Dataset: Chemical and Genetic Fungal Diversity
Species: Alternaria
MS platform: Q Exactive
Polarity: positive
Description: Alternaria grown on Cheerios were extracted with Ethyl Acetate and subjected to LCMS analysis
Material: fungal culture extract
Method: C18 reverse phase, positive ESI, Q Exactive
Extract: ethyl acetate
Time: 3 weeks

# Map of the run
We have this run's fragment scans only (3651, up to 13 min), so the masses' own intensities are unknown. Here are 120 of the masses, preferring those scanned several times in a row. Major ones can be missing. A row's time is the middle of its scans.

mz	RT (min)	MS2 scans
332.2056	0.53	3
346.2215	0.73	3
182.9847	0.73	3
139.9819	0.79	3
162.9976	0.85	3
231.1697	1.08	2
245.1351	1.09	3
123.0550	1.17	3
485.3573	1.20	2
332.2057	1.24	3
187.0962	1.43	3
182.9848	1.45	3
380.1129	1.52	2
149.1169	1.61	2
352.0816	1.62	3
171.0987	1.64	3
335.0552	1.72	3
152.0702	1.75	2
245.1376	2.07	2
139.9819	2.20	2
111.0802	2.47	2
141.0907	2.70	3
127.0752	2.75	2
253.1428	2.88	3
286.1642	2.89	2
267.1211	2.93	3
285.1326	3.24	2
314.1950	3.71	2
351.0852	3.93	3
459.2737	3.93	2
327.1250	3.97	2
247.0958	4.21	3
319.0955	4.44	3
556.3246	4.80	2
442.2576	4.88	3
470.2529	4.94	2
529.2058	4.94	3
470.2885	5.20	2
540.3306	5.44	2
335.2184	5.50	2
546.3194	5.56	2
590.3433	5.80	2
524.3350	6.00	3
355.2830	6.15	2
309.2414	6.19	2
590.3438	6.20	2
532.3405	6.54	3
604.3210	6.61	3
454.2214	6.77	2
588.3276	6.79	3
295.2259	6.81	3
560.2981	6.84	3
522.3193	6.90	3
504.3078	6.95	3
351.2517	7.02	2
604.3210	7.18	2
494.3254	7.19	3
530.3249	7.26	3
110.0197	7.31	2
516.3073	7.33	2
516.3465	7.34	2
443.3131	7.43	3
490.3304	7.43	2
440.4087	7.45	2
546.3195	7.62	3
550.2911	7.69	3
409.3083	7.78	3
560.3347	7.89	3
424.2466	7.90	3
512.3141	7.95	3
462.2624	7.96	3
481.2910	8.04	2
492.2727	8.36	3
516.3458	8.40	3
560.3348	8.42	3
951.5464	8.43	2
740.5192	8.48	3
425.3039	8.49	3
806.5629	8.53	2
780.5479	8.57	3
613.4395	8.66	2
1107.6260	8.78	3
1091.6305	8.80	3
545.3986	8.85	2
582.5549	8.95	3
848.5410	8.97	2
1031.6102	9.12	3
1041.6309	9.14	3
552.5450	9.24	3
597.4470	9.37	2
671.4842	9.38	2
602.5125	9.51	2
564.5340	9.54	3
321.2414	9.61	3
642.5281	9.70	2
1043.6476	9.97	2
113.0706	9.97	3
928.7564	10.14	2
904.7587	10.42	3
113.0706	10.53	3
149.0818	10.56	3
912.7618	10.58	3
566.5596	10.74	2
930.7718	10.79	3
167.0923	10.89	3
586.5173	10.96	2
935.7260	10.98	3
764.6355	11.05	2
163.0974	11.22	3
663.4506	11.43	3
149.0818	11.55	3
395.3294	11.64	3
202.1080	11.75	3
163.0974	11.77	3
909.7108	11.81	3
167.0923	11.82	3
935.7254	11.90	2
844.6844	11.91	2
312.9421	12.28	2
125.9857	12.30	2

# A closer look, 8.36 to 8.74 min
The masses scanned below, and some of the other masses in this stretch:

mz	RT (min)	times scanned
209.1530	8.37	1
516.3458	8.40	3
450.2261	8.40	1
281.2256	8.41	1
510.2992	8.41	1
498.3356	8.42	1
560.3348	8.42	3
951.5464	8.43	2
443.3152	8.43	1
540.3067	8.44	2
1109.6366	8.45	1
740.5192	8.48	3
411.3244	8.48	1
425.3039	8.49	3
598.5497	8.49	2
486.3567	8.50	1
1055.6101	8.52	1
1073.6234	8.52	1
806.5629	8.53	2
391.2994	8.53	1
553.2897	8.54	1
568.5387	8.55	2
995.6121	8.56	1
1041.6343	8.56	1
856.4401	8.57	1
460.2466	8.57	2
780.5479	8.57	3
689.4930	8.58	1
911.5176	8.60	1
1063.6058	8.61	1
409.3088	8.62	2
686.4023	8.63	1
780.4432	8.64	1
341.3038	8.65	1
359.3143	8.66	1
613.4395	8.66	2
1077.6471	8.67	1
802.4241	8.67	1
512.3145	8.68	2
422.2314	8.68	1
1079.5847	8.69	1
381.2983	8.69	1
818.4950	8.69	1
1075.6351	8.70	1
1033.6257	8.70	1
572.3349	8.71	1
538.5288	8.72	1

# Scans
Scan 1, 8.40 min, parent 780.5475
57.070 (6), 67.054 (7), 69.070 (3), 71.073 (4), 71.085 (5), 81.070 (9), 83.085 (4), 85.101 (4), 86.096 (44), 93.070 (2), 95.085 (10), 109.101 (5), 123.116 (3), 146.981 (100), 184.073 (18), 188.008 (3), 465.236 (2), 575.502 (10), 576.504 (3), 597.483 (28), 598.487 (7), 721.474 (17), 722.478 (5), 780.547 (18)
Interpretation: Ion C42H80NNaO8P+, likely [M+Na]+ of C42H80NO8P; structure open. Estimated probability 0.82.
Peak formulas, by exact mass:
  57.070: C4H9+
  67.054: C5H7+
  71.085: C5H11+
  81.070: C6H9+
  86.096: C5H12N+
  95.085: C7H11+
  109.101: C8H13+
  146.981: C2H5NaO4P+
  721.474: C39H71NaO8P+ loss of C3H9N
  780.547: C42H80NNaO8P+ (precursor)

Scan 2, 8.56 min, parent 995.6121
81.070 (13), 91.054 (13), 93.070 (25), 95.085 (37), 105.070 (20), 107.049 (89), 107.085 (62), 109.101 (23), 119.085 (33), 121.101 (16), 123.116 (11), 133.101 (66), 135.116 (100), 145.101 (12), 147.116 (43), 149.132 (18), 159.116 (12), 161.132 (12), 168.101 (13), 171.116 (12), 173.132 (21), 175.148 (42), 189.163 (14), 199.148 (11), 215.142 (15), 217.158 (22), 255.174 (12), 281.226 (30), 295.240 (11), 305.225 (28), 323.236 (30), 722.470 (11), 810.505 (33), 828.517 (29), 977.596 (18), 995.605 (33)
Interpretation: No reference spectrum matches. No formula scored well. Small ions: 173.132 C13H17+, 171.116 C13H15+, 161.132 C12H17+, 159.116 C12H15+, 149.132 C11H17+, 145.101 C11H13+, 135.116 C10H15+, 123.116 C9H15+, 119.085 C9H11+, 109.101 C8H13+, 107.085 C8H11+, 107.049 C7H7O+, 105.070 C8H9+, 95.085 C7H11+, 93.070 C7H9+, 91.054 C7H7+, 81.070 C6H9+.

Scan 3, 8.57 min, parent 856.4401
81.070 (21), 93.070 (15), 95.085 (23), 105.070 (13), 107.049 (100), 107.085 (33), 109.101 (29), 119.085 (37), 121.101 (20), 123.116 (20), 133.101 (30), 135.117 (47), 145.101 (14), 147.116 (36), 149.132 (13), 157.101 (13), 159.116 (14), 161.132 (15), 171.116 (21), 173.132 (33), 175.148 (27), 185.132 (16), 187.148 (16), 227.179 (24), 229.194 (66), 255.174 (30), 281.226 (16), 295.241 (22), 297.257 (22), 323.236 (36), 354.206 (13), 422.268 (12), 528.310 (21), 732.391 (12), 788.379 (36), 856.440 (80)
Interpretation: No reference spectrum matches. No formula scored well. Precursor loses C5H8 to 788.379. Small ions: 173.132 C13H17+, 171.116 C13H15+, 161.132 C12H17+, 159.116 C12H15+, 157.101 C12H13+, 149.132 C11H17+, 145.101 C11H13+, 135.117 C10H15+, 123.116 C9H15+, 119.085 C9H11+, 109.101 C8H13+, 107.085 C8H11+, 107.049 C7H7O+, 105.070 C8H9+, 95.085 C7H11+, 93.070 C7H9+, 81.070 C6H9+.

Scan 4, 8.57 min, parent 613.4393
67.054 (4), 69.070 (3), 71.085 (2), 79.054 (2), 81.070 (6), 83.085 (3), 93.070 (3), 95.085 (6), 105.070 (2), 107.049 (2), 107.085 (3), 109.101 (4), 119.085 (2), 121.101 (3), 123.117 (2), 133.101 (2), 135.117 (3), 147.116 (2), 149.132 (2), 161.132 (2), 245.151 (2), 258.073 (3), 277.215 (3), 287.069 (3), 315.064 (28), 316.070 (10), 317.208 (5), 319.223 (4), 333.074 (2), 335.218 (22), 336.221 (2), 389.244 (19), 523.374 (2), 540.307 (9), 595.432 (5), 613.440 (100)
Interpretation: Ion formula probably C33H61N2O8+. This scan alone may not settle the call.

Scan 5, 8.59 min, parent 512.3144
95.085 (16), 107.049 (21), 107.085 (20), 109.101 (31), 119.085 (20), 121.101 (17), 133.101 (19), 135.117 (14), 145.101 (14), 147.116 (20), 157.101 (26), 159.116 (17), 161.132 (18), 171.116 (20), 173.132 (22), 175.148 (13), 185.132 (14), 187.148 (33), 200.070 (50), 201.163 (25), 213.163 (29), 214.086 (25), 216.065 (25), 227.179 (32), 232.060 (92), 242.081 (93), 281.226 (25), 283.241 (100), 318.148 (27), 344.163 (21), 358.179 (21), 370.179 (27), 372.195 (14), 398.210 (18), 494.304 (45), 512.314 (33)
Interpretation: Ion formula probably C34H42NO3+. Estimated probability 0.57.
Peak formulas, by exact mass:
  95.085: C7H11+
  107.049: C7H7O+
  107.085: C8H11+
  109.101: C8H13+
  119.085: C9H11+
  135.117: C10H15+
  145.101: C11H13+
  157.101: C12H13+
  159.116: C12H15+
  161.132: C12H17+
  171.116: C13H15+
  173.132: C13H17+
  175.148: C13H19+
  185.132: C14H17+
  187.148: C14H19+
  200.070: C12H10NO2+
  201.163: C15H21+
  213.163: C16H21+
  214.086: C13H12NO2+
  216.065: C12H10NO3+
  227.179: C17H23+
  242.081: C14H12NO3+
  281.226: C21H29+
  283.241: C21H31+
  318.148: C21H20NO2+
  344.163: C23H22NO2+
  358.179: C24H24NO2+
  370.179: C25H24NO2+
  372.195: C25H26NO2+
  398.210: C27H28NO2+
  494.304: C34H40NO2+ loss of H2O
  512.314: C34H42NO3+ (precursor)

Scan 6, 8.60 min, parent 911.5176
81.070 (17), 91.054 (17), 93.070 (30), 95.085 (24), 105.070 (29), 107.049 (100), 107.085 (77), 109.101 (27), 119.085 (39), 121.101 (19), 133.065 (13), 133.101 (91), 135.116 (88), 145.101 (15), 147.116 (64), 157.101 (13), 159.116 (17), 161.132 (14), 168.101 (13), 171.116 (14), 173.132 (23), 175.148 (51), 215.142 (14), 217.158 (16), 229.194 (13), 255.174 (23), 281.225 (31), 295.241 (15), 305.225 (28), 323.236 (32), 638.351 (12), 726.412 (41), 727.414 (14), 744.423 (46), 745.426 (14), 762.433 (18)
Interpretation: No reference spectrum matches. No formula scored well. Small ions: 173.132 C13H17+, 171.116 C13H15+, 161.132 C12H17+, 159.116 C12H15+, 157.101 C12H13+, 145.101 C11H13+, 135.116 C10H15+, 119.085 C9H11+, 109.101 C8H13+, 107.085 C8H11+, 107.049 C7H7O+, 105.070 C8H9+, 95.085 C7H11+, 93.070 C7H9+, 91.054 C7H7+, 81.070 C6H9+.

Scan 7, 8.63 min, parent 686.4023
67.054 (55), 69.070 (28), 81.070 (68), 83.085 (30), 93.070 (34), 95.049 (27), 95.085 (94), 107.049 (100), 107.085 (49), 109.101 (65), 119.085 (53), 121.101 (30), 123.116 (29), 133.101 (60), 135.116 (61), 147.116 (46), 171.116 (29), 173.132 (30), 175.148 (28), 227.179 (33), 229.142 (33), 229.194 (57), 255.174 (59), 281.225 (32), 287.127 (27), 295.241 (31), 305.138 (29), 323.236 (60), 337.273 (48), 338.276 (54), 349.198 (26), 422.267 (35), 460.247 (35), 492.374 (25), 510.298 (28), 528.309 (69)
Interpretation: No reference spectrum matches. Ranked ion formulas (unconfirmed): C42H56NO7+ 0.44. Small ions: 173.132 C13H17+, 171.116 C13H15+, 135.116 C10H15+, 123.116 C9H15+, 119.085 C9H11+, 109.101 C8H13+, 107.085 C8H11+, 107.049 C7H7O+, 95.085 C7H11+, 95.049 C6H7O+, 93.070 C7H9+, 83.085 C6H11+, 81.070 C6H9+, 69.070 C5H9+, 67.054 C5H7+.

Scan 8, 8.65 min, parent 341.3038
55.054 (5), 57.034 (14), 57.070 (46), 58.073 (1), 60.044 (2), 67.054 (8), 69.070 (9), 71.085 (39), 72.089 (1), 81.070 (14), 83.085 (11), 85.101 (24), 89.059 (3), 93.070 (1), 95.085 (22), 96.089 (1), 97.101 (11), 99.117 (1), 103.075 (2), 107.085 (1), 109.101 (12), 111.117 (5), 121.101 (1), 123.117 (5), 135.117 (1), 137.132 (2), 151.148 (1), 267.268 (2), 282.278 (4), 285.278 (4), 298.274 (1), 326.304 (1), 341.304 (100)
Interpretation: Ion formula C21H41O3+; adduct and structure open. Estimated probability 1.00. Class: Glycerolipids.
Peak formulas, by exact mass:
  55.054: C4H7+
  57.034: C3H5O+
  57.070: C4H9+
  67.054: C5H7+
  69.070: C5H9+
  71.085: C5H11+
  81.070: C6H9+
  83.085: C6H11+
  85.101: C6H13+
  95.085: C7H11+
  97.101: C7H13+
  103.075: C5H11O2+
  109.101: C8H13+
  111.117: C8H15+
  123.117: C9H15+
  137.132: C10H17+
  267.268: C18H35O+ loss of C3H6O2
  285.278: C18H37O2+ loss of C3H4O
  341.304: C21H41O3+ (precursor)

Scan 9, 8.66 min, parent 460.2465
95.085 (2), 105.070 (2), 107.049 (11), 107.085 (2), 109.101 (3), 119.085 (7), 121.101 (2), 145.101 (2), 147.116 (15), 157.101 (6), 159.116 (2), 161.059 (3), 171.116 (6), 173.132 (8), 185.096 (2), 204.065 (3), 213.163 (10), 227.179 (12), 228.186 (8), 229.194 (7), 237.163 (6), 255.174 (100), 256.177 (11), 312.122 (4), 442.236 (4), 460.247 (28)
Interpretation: Ion formula C29H34NO4+; adduct and structure open. Estimated probability 0.98.
Peak formulas, by exact mass:
  107.049: C7H7O+
  119.085: C9H11+
  157.101: C12H13+
  171.116: C13H15+
  173.132: C13H17+
  213.163: C16H21+
  227.179: C17H23+
  229.194: C17H25+
  237.163: C18H21+
  255.174: C18H23O+
  312.122: C18H18NO4+
  442.236: C29H32NO3+ loss of H2O
  460.247: C29H34NO4+ (precursor)

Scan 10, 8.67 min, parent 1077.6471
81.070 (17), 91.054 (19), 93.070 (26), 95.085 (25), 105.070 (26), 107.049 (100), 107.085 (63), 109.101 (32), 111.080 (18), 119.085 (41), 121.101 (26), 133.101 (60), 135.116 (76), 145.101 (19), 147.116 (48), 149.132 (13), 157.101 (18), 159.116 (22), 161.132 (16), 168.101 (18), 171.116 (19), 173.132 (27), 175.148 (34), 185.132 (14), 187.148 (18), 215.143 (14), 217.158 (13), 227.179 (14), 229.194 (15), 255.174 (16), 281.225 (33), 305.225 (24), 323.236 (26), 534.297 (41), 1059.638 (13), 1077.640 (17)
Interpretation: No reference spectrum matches. No formula scored well. Precursor loses H2O to 1059.638. Small ions: 173.132 C13H17+, 171.116 C13H15+, 161.132 C12H17+, 159.116 C12H15+, 157.101 C12H13+, 149.132 C11H17+, 145.101 C11H13+, 135.116 C10H15+, 119.085 C9H11+, 111.080 C7H11O+, 109.101 C8H13+, 107.085 C8H11+, 107.049 C7H7O+, 105.070 C8H9+, 95.085 C7H11+, 93.070 C7H9+, 91.054 C7H7+, 81.070 C6H9+.

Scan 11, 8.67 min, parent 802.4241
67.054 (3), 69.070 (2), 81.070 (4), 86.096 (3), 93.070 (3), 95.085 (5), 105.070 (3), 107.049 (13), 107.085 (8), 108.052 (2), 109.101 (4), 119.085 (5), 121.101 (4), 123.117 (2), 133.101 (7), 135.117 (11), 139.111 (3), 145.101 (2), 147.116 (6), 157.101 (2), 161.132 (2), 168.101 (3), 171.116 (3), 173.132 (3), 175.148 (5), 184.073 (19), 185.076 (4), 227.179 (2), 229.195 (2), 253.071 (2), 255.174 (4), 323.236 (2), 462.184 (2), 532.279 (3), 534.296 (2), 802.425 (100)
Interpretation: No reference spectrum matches. No formula scored well. Small ions: 173.132 C13H17+, 171.116 C13H15+, 161.132 C12H17+, 157.101 C12H13+, 145.101 C11H13+, 139.111 C9H15O+, 135.117 C10H15+, 123.117 C9H15+, 119.085 C9H11+, 109.101 C8H13+, 107.085 C8H11+, 107.049 C7H7O+, 105.070 C8H9+, 95.085 C7H11+, 93.070 C7H9+, 86.096 C5H12N+, 81.070 C6H9+, 69.070 C5H9+, 67.054 C5H7+.

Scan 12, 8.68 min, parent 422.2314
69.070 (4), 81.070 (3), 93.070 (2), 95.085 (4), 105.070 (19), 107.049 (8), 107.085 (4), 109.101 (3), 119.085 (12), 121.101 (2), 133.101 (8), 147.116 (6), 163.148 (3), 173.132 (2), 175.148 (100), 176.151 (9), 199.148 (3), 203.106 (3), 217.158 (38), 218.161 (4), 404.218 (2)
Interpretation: Ion formula C26H32NO4+; adduct and structure open. Estimated probability 0.98.
Peak formulas, by exact mass:
  69.070: C5H9+
  95.085: C7H11+
  105.070: C8H9+
  107.049: C7H7O+
  119.085: C9H11+
  175.148: C13H19+
  217.158: C15H21O+

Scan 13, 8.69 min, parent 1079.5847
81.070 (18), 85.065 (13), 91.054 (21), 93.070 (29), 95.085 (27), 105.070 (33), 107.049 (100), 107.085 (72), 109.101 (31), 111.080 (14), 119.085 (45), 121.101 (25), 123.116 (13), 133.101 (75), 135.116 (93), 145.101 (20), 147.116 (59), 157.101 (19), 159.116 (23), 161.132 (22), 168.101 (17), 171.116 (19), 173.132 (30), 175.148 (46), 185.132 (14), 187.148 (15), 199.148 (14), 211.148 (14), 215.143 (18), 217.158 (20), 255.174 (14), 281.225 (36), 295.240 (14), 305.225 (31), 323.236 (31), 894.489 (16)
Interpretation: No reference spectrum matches. No formula scored well. Small ions: 173.132 C13H17+, 171.116 C13H15+, 161.132 C12H17+, 159.116 C12H15+, 157.101 C12H13+, 145.101 C11H13+, 135.116 C10H15+, 123.116 C9H15+, 119.085 C9H11+, 111.080 C7H11O+, 109.101 C8H13+, 107.085 C8H11+, 107.049 C7H7O+, 105.070 C8H9+, 95.085 C7H11+, 93.070 C7H9+, 91.054 C7H7+, 85.065 C5H9O+, 81.070 C6H9+.

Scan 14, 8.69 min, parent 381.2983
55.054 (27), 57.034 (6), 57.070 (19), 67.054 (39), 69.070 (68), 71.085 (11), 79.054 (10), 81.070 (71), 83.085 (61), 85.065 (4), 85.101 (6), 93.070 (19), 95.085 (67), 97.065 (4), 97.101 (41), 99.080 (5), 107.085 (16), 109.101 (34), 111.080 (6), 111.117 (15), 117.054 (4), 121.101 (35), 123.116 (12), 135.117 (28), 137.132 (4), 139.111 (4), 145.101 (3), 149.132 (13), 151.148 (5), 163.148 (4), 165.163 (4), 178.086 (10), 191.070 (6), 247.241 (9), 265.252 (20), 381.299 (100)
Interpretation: Ion formula C23H41O4+; adduct and structure open. Estimated probability 1.00.
Peak formulas, by exact mass:
  55.054: C4H7+
  57.034: C3H5O+
  57.070: C4H9+
  67.054: C5H7+
  69.070: C5H9+
  71.085: C5H11+
  79.054: C6H7+
  81.070: C6H9+
  83.085: C6H11+
  85.065: C5H9O+
  85.101: C6H13+
  93.070: C7H9+
  95.085: C7H11+
  97.065: C6H9O+
  97.101: C7H13+
  99.080: C6H11O+
  107.085: C8H11+
  109.101: C8H13+
  111.080: C7H11O+
  111.117: C8H15+
  117.054: C5H9O3+
  123.116: C9H15+
  135.117: C10H15+
  137.132: C10H17+
  139.111: C9H15O+
  145.101: C11H13+
  149.132: C11H17+
  151.148: C11H19+
  163.148: C12H19+
  165.163: C12H21+
  247.241: C18H31+
  265.252: C18H33O+
  381.299: C23H41O4+ (precursor)

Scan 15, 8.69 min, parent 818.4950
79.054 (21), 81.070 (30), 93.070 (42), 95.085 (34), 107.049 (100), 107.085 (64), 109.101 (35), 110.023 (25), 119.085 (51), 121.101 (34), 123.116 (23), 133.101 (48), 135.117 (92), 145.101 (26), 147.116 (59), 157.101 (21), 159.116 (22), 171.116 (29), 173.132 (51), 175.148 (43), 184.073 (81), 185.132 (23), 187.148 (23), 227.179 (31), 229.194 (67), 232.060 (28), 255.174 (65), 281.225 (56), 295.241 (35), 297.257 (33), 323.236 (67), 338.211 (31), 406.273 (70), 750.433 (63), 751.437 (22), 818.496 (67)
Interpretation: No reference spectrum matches. No formula scored well. Precursor loses C5H8 to 750.433. Small ions: 173.132 C13H17+, 171.116 C13H15+, 159.116 C12H15+, 157.101 C12H13+, 145.101 C11H13+, 135.117 C10H15+, 123.116 C9H15+, 119.085 C9H11+, 110.023 C5H4NO2+, 109.101 C8H13+, 107.085 C8H11+, 107.049 C7H7O+, 95.085 C7H11+, 93.070 C7H9+, 81.070 C6H9+, 79.054 C6H7+.

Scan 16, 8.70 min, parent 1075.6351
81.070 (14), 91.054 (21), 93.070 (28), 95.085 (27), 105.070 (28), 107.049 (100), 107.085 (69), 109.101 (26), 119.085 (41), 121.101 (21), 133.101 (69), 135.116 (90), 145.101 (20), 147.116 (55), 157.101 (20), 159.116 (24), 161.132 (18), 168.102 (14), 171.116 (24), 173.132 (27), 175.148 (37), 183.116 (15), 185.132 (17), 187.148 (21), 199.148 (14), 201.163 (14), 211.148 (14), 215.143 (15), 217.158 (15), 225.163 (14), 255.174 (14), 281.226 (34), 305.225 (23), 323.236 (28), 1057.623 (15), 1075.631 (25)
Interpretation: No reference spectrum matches. No formula scored well. Precursor loses H2O to 1057.623. Small ions: 173.132 C13H17+, 171.116 C13H15+, 168.102 C9H14NO2+, 161.132 C12H17+, 159.116 C12H15+, 157.101 C12H13+, 145.101 C11H13+, 135.116 C10H15+, 119.085 C9H11+, 109.101 C8H13+, 107.085 C8H11+, 107.049 C7H7O+, 105.070 C8H9+, 95.085 C7H11+, 93.070 C7H9+, 91.054 C7H7+, 81.070 C6H9+.

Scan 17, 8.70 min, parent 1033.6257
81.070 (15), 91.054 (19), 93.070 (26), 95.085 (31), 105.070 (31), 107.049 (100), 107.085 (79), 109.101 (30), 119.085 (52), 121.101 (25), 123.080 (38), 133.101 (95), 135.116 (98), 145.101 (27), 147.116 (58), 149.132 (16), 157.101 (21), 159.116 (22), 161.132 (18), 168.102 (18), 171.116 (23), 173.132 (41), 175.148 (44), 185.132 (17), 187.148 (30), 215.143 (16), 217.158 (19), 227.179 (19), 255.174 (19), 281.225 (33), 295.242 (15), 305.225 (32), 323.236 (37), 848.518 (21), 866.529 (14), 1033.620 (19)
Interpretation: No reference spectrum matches. No formula scored well. Small ions: 173.132 C13H17+, 171.116 C13H15+, 161.132 C12H17+, 159.116 C12H15+, 157.101 C12H13+, 149.132 C11H17+, 145.101 C11H13+, 135.116 C10H15+, 123.080 C8H11O+, 119.085 C9H11+, 109.101 C8H13+, 107.085 C8H11+, 107.049 C7H7O+, 105.070 C8H9+, 95.085 C7H11+, 93.070 C7H9+, 91.054 C7H7+, 81.070 C6H9+.

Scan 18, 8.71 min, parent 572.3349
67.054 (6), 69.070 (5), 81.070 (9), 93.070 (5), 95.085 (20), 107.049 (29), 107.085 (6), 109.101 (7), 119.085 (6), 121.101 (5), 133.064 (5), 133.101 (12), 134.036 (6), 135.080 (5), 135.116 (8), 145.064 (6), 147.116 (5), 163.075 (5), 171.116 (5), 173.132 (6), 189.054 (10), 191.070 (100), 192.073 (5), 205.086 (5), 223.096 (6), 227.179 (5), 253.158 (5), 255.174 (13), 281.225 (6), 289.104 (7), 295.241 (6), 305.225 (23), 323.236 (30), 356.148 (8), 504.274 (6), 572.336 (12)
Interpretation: Ion formula probably C34H47NNaO5+. This ion alone may not settle the call. Estimated probability 0.51.
Peak formulas, by exact mass:
  67.054: C5H7+
  69.070: C5H9+
  81.070: C6H9+
  93.070: C7H9+
  95.085: C7H11+
  107.049: C7H7O+
  107.085: C8H11+
  109.101: C8H13+
  119.085: C9H11+
  133.064: C9H9O+
  135.080: C9H11O+
  135.116: C10H15+
  145.064: C10H9O+
  163.075: C10H11O2+
  171.116: C13H15+
  173.132: C13H17+
  189.054: C11H9O3+
  191.070: C11H11O3+
  205.086: C12H13O3+
  223.096: C12H15O4+
  227.179: C17H23+
  253.158: C18H21O+
  255.174: C18H23O+
  281.225: C21H29+
  289.104: C14H18NaO5+
  295.241: C22H31+
  305.225: C23H29+
  323.236: C23H31O+
  356.148: C20H22NO5+
  572.336: C34H47NNaO5+ (precursor)

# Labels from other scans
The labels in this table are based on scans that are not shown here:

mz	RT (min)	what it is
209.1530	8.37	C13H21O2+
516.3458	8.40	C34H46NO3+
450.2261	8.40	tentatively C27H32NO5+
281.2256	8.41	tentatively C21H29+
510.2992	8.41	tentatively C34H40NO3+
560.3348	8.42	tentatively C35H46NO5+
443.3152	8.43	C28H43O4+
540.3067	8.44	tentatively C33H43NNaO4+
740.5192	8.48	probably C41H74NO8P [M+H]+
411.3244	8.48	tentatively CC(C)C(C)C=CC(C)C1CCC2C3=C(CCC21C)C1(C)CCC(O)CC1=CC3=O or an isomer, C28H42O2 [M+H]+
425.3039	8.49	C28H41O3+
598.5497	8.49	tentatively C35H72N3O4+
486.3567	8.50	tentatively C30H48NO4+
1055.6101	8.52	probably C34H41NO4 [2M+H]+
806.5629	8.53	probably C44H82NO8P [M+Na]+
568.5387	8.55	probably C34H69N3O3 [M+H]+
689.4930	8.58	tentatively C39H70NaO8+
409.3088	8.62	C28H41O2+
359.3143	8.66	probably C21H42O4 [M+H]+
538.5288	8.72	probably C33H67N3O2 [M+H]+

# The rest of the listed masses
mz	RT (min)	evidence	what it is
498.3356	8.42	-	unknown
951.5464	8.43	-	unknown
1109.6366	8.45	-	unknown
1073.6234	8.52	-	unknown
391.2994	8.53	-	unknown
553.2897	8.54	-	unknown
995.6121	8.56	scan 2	unknown
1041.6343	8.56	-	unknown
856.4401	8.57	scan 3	unknown
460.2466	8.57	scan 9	C29H34NO4+
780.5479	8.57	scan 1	probably C42H80NO8P [M+Na]+
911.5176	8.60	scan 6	unknown
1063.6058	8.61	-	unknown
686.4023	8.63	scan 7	unknown
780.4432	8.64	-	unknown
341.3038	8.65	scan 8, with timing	probably [M+H-H2O]+ of the molecule that gives 359.3143 (C21H42O4)
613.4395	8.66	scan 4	tentatively C33H61N2O8+
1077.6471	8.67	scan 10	unknown
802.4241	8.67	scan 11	unknown
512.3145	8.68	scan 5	tentatively C34H42NO3+
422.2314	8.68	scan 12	C26H32NO4+
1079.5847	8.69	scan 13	unknown
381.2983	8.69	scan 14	C23H41O4+
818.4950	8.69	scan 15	unknown
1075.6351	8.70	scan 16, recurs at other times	unknown (perhaps background, or a peak's tail)
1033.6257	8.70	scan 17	unknown
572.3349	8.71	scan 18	tentatively C34H47NNaO5+

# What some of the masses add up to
- At 8.66 min, 2 masses probably come from one molecule, C21H42O4: 359.3143 [M+H]+ and 341.3038 [M+H-H2O]+.